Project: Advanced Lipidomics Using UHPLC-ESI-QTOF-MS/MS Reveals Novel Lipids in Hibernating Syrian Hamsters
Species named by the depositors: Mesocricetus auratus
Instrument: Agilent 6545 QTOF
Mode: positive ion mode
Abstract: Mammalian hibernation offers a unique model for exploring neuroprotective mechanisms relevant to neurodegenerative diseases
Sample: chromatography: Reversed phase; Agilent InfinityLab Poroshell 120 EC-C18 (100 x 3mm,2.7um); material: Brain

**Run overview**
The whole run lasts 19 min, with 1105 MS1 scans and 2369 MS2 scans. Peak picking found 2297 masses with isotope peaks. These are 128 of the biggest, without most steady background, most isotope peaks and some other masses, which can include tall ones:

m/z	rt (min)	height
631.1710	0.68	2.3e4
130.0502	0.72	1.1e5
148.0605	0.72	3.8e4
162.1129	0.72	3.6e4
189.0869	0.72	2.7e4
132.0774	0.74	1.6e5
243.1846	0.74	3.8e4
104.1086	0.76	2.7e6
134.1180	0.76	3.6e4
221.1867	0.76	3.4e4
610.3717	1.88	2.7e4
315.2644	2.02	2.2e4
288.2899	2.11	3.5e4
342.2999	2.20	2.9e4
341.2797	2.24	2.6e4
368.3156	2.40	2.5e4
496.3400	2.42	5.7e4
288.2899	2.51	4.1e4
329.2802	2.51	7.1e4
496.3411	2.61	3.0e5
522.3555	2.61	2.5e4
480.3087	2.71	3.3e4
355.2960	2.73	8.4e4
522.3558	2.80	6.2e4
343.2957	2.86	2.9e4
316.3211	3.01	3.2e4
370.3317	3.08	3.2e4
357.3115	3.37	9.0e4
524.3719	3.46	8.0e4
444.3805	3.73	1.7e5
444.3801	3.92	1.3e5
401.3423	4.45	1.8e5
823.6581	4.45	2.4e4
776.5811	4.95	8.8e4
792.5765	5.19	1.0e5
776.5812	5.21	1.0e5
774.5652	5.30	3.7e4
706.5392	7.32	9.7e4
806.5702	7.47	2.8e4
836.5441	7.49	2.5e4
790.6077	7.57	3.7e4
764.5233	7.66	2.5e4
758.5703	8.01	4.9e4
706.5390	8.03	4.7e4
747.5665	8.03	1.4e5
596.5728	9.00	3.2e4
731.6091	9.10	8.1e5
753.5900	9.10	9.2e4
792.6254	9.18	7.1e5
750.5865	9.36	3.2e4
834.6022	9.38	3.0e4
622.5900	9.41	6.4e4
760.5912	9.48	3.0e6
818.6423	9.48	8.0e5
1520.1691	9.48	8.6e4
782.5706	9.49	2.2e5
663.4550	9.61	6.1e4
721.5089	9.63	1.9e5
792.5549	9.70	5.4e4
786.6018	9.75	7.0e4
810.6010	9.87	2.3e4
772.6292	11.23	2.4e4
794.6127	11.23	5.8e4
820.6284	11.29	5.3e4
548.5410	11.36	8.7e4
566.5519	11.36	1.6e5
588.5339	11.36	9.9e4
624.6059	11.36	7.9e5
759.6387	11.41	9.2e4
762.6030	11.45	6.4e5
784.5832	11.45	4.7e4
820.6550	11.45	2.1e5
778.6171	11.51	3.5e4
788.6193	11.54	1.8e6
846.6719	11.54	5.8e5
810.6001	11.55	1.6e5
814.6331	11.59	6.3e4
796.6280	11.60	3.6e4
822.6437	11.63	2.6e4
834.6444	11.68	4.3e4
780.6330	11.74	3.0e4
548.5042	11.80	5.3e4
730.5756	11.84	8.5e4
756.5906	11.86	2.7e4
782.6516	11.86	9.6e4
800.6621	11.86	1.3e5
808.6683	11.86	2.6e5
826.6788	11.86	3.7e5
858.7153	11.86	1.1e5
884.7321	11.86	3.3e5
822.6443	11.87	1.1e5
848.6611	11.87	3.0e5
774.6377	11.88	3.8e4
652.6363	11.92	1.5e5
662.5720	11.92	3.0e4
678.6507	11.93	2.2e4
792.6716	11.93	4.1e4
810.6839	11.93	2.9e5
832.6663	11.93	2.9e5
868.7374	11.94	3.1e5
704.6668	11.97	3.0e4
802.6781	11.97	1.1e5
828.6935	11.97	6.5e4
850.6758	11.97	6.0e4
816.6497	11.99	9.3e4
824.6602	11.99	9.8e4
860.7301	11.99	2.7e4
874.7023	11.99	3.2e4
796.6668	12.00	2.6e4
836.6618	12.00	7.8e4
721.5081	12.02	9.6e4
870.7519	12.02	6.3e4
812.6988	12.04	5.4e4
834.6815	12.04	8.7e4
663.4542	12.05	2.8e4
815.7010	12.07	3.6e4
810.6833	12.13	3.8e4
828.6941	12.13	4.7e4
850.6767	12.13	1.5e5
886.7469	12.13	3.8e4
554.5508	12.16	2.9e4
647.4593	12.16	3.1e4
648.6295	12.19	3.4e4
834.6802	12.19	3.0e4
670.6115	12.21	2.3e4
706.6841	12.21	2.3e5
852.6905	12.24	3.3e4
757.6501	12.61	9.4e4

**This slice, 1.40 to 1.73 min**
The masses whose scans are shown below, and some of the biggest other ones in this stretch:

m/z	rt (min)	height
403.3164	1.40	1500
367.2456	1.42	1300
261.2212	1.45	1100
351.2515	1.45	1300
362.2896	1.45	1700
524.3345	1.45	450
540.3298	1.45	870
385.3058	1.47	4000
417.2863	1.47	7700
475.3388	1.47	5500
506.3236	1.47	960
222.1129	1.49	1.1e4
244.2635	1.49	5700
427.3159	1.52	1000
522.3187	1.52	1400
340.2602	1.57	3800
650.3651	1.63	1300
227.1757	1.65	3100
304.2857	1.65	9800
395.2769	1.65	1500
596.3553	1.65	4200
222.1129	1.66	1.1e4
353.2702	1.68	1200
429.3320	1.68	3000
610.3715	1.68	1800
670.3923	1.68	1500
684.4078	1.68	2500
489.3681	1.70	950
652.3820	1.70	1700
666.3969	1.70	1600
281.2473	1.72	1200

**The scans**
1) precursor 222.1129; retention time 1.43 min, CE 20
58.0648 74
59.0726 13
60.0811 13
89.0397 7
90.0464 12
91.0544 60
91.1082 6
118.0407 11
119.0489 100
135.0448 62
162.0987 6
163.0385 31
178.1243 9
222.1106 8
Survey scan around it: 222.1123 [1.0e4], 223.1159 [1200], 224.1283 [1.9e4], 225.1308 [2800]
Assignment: Ion formula C12H16NO3+; adduct and structure open. Confidence 1.00.
Peak formulas, by exact mass:
  222.1106 precursor
  163.0385 C9H7O3+ (loss of C3H9N)
  135.0448 C8H7O2+ (loss of C4H9NO)
  119.0489 C8H7O+ (loss of C4H9NO2)
  118.0407 C8H6O+•
  91.0544 C7H7+ (loss of C5H9NO3)
  90.0464 C7H6+•
  60.0811 C3H10N+ (loss of C9H6O3)
  58.0648 C3H8N+ (loss of C9H8O3)

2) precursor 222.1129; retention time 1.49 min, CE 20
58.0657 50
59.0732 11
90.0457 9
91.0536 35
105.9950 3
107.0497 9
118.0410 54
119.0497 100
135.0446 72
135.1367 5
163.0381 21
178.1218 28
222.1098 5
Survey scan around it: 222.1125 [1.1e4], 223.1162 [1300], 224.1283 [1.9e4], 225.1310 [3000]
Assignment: Ion formula C12H16NO3+; adduct and structure open. Confidence 1.00.
Peak formulas, by exact mass:
  222.1098 precursor
  178.1218 C11H16NO+ (loss of CO2)
  163.0381 C9H7O3+ (loss of C3H9N)
  135.0446 C8H7O2+ (loss of C4H9NO)
  119.0497 C8H7O+ (loss of C4H9NO2)
  118.0410 C8H6O+•
  107.0497 C7H7O+ (loss of C5H9NO2)
  91.0536 C7H7+ (loss of C5H9NO3)
  58.0657 C3H8N+ (loss of C9H8O3)

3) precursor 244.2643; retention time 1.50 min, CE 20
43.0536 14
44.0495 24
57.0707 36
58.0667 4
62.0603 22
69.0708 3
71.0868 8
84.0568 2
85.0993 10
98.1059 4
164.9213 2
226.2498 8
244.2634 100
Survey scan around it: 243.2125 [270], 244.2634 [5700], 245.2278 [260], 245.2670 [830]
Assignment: Ion formula C15H34NO+; adduct and structure open. This scan alone may not settle the call. Confidence 0.95.
Peak formulas, by exact mass:
  244.2634 precursor
  69.0708 C5H9+
  62.0603 C2H8NO+ (loss of C13H26)
  57.0707 C4H9+ (loss of C11H25NO)
  44.0495 C2H6N+
  43.0536 C3H7+
Ranked candidates for C15H33NO [M+H]+:
  7% 4-amino-2-methyltetradecan-5-ol, CCCCCCCCCC(O)C(N)CC(C)C
  6% 4-amino-3-methyltetradecan-5-ol, CCCCCCCCCC(O)C(N)C(C)CC
  87% something else

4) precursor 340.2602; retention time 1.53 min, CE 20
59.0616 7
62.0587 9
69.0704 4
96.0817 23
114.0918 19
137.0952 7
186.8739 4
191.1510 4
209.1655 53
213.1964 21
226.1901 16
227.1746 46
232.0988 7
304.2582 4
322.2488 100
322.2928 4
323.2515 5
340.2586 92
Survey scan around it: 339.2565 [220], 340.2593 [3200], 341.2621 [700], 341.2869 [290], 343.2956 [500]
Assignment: [M+H]+ of C18H33N3O3; a weak lead is O=C1CCCCCNC(=O)CCCCCNC(=O)CCCCCN1 or something close to it. Confidence 0.52. Likely class: Lactams.
Peak formulas, by exact mass:
  340.2586 precursor
  322.2488 C18H32N3O2+ (loss of H2O)
  227.1746 C12H23N2O2+ (loss of C6H11NO)
  213.1964 C12H25N2O+ (loss of C6H9NO2)
  209.1655 C12H21N2O+ (loss of C6H13NO2)
  137.0952 C9H13O+
  114.0918 C6H12NO+
  96.0817 C6H10N+
  69.0704 C5H9+
Ranked candidates for C18H33N3O3 [M+H]+:
  42% O=C1CCCCCNC(=O)CCCCCNC(=O)CCCCCN1
  58% something else

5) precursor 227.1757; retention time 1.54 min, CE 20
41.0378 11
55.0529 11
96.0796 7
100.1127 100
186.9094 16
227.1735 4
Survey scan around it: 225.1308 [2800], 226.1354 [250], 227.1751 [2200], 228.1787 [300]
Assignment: Ion C12H23N2O2+, likely [M+H]+ of C12H22N2O2; structure open. Confidence 0.79.
Peak formulas, by exact mass:
  227.1735 precursor
  100.1127 C6H14N+ (loss of C6H9NO2)
  41.0378 C3H5+ (loss of C9H18N2O2)

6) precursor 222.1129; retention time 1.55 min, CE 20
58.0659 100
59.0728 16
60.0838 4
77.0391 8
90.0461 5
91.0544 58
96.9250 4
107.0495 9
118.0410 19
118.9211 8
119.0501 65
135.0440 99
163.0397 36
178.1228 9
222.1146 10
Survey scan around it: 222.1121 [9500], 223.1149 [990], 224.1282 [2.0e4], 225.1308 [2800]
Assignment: Ion formula C12H16NO3+; adduct and structure open. Confidence 1.00.
Peak formulas, by exact mass:
  222.1146 precursor
  178.1228 C11H16NO+ (loss of CO2)
  163.0397 C9H7O3+ (loss of C3H9N)
  135.0440 C8H7O2+ (loss of C4H9NO)
  118.0410 C8H6O+•
  107.0495 C7H7O+ (loss of C5H9NO2)
  91.0544 C7H7+ (loss of C5H9NO3)
  77.0391 C6H5+ (loss of C6H11NO3)
  58.0659 C3H8N+ (loss of C9H8O3)

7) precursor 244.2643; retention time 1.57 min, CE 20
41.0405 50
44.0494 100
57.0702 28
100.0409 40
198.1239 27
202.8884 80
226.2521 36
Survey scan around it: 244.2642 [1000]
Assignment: Ion formula C15H34NO+; adduct and structure open. Much of the strong signal is not assigned to this ion.

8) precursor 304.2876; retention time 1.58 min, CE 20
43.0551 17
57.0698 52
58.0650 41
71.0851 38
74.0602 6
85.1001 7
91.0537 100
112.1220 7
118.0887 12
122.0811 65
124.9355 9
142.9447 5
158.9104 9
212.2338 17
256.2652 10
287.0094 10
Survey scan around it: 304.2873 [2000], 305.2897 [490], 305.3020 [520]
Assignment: Fragments with one fitting formula: 91.0537 C7H7+, 74.0602 C3H8NO+, 71.0851 C5H11+, 58.0650 C3H8N+, 57.0698 C4H9+.

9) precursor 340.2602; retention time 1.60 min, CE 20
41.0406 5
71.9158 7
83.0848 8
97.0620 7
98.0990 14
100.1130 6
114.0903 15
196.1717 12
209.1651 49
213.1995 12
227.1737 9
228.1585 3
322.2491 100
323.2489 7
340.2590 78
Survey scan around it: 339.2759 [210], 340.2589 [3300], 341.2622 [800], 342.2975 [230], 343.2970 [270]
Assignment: Likely O=C1CCCCCNC(=O)CCCCCNC(=O)CCCCCN1 (C18H33N3O3, [M+H]+). This scan alone may not settle the call. Confidence 0.70.
Peak formulas, by exact mass:
  340.2590 precursor
  322.2491 C18H32N3O2+ (loss of H2O)
  209.1651 C12H21N2O+ (loss of C6H13NO2)
  114.0903 C6H12NO+
  83.0848 C6H11+
Ranked candidates for C18H33N3O3 [M+H]+:
  70% O=C1CCCCCNC(=O)CCCCCNC(=O)CCCCCN1
  30% something else

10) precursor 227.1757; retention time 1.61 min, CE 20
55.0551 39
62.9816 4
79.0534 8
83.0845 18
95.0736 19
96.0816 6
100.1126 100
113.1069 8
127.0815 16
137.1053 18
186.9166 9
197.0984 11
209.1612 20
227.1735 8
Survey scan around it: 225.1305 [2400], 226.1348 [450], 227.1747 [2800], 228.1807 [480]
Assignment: Best ion formula, uncertain: C12H23N2O2+. The call may need more than this one scan. Confidence 0.75.
Peak formulas, by exact mass:
  227.1735 precursor
  113.1069 C6H13N2+ (loss of C6H10O2)
  100.1126 C6H14N+ (loss of C6H9NO2)
  96.0816 C6H10N+ (loss of C6H13NO2)
  83.0845 C6H11+ (loss of C6H12N2O2)
  79.0534 C6H7+ (loss of C6H16N2O2)
  55.0551 C4H7+ (loss of C8H16N2O2)

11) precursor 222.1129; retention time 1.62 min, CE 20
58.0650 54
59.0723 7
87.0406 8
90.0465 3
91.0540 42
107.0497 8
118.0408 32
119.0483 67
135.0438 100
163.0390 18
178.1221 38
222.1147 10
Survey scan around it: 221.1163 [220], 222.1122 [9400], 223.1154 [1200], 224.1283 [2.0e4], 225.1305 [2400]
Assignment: Ion formula C12H16NO3+; adduct and structure open. Confidence 1.00.
Peak formulas, by exact mass:
  222.1147 precursor
  178.1221 C11H16NO+ (loss of CO2)
  163.0390 C9H7O3+ (loss of C3H9N)
  135.0438 C8H7O2+ (loss of C4H9NO)
  119.0483 C8H7O+ (loss of C4H9NO2)
  118.0408 C8H6O+•
  107.0497 C7H7O+ (loss of C5H9NO2)
  91.0540 C7H7+ (loss of C5H9NO3)
  58.0650 C3H8N+ (loss of C9H8O3)

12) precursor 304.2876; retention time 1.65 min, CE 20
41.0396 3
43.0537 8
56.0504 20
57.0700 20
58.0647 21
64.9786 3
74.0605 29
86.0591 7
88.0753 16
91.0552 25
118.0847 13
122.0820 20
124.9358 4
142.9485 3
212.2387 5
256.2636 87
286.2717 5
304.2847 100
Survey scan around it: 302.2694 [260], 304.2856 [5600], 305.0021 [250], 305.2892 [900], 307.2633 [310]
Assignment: Fragments with one fitting formula: 88.0753 C4H10NO+, 74.0605 C3H8NO+, 58.0647 C3H8N+, 57.0700 C4H9+, 43.0537 C3H7+.

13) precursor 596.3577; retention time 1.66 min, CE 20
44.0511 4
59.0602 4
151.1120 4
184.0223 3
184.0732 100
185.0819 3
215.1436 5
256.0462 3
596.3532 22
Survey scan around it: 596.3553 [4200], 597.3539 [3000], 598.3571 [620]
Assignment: Likely the lipid PC 20:1;O2 (C28H54NO10P, [M+H]+). This scan alone may not settle the call. Confidence 0.72.
Peak formulas, by exact mass:
  596.3532 precursor
  215.1436 C15H19O+
  184.0732 C5H15NO4P+

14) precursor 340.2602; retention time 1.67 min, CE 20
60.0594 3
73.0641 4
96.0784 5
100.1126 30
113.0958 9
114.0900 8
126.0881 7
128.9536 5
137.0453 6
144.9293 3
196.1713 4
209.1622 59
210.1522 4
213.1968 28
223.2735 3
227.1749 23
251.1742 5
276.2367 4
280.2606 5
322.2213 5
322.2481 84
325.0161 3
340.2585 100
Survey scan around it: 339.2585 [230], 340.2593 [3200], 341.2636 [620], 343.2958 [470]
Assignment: Likely O=C1CCCCCNC(=O)CCCCCNC(=O)CCCCCN1 (C18H33N3O3, [M+H]+). Confidence 0.70. Likely class: Lactams. This scan alone may not settle the call.
Peak formulas, by exact mass:
  340.2585 precursor
  322.2481 C18H32N3O2+ (loss of H2O)
  251.1742 C14H23N2O2+ (loss of C4H11NO)
  227.1749 C12H23N2O2+ (loss of C6H11NO)
  213.1968 C12H25N2O+ (loss of C6H9NO2)
  113.0958 C7H13O+
  100.1126 C6H14N+
  73.0641 C4H9O+
Ranked candidates for C18H33N3O3 [M+H]+:
  70% O=C1CCCCCNC(=O)CCCCCNC(=O)CCCCCN1
  30% something else

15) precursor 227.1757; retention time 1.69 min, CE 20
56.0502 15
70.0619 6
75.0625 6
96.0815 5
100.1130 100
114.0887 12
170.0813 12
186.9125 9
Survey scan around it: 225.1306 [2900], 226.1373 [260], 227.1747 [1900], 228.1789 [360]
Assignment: Ion formula C12H23N2O2+; adduct and structure open. This scan alone may not settle the call.

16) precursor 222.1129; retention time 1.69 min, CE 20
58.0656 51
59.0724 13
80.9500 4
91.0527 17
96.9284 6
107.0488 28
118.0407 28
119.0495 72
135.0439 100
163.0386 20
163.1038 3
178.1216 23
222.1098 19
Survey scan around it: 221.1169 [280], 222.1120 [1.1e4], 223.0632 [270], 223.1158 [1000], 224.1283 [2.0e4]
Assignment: Ion formula C12H16NO3+; adduct and structure open. Confidence 1.00.
Peak formulas, by exact mass:
  222.1098 precursor
  178.1216 C11H16NO+ (loss of CO2)
  163.0386 C9H7O3+ (loss of C3H9N)
  135.0439 C8H7O2+ (loss of C4H9NO)
  119.0495 C8H7O+ (loss of C4H9NO2)
  118.0407 C8H6O+•
  107.0488 C7H7O+ (loss of C5H9NO2)
  58.0656 C3H8N+ (loss of C9H8O3)

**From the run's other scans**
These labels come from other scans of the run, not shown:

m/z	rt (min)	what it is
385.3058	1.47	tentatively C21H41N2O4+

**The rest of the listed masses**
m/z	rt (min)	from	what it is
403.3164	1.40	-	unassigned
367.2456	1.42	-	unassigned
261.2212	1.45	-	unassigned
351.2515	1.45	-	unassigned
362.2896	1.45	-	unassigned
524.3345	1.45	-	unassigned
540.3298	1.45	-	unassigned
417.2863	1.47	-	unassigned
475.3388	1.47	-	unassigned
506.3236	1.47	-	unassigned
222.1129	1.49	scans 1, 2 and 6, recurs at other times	C12H16NO3+ (perhaps background, or a peak's tail)
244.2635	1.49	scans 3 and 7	probably C15H34NO+
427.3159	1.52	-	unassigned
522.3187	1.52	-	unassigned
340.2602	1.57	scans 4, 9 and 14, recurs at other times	likely O=C1CCCCCNC(=O)CCCCCNC(=O)CCCCCN1, C18H33N3O3 [M+H]+, usually a lab contaminant (perhaps background, or a peak's tail)
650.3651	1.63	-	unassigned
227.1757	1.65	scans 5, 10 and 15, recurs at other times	probably C12H22N2O2 [M+H]+ (perhaps background, or a peak's tail)
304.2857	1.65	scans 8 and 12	unassigned
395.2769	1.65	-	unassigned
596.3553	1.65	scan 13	likely PC 20:1;O2, C28H54NO10P [M+H]+
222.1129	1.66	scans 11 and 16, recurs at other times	C12H16NO3+ (perhaps background, or a peak's tail)
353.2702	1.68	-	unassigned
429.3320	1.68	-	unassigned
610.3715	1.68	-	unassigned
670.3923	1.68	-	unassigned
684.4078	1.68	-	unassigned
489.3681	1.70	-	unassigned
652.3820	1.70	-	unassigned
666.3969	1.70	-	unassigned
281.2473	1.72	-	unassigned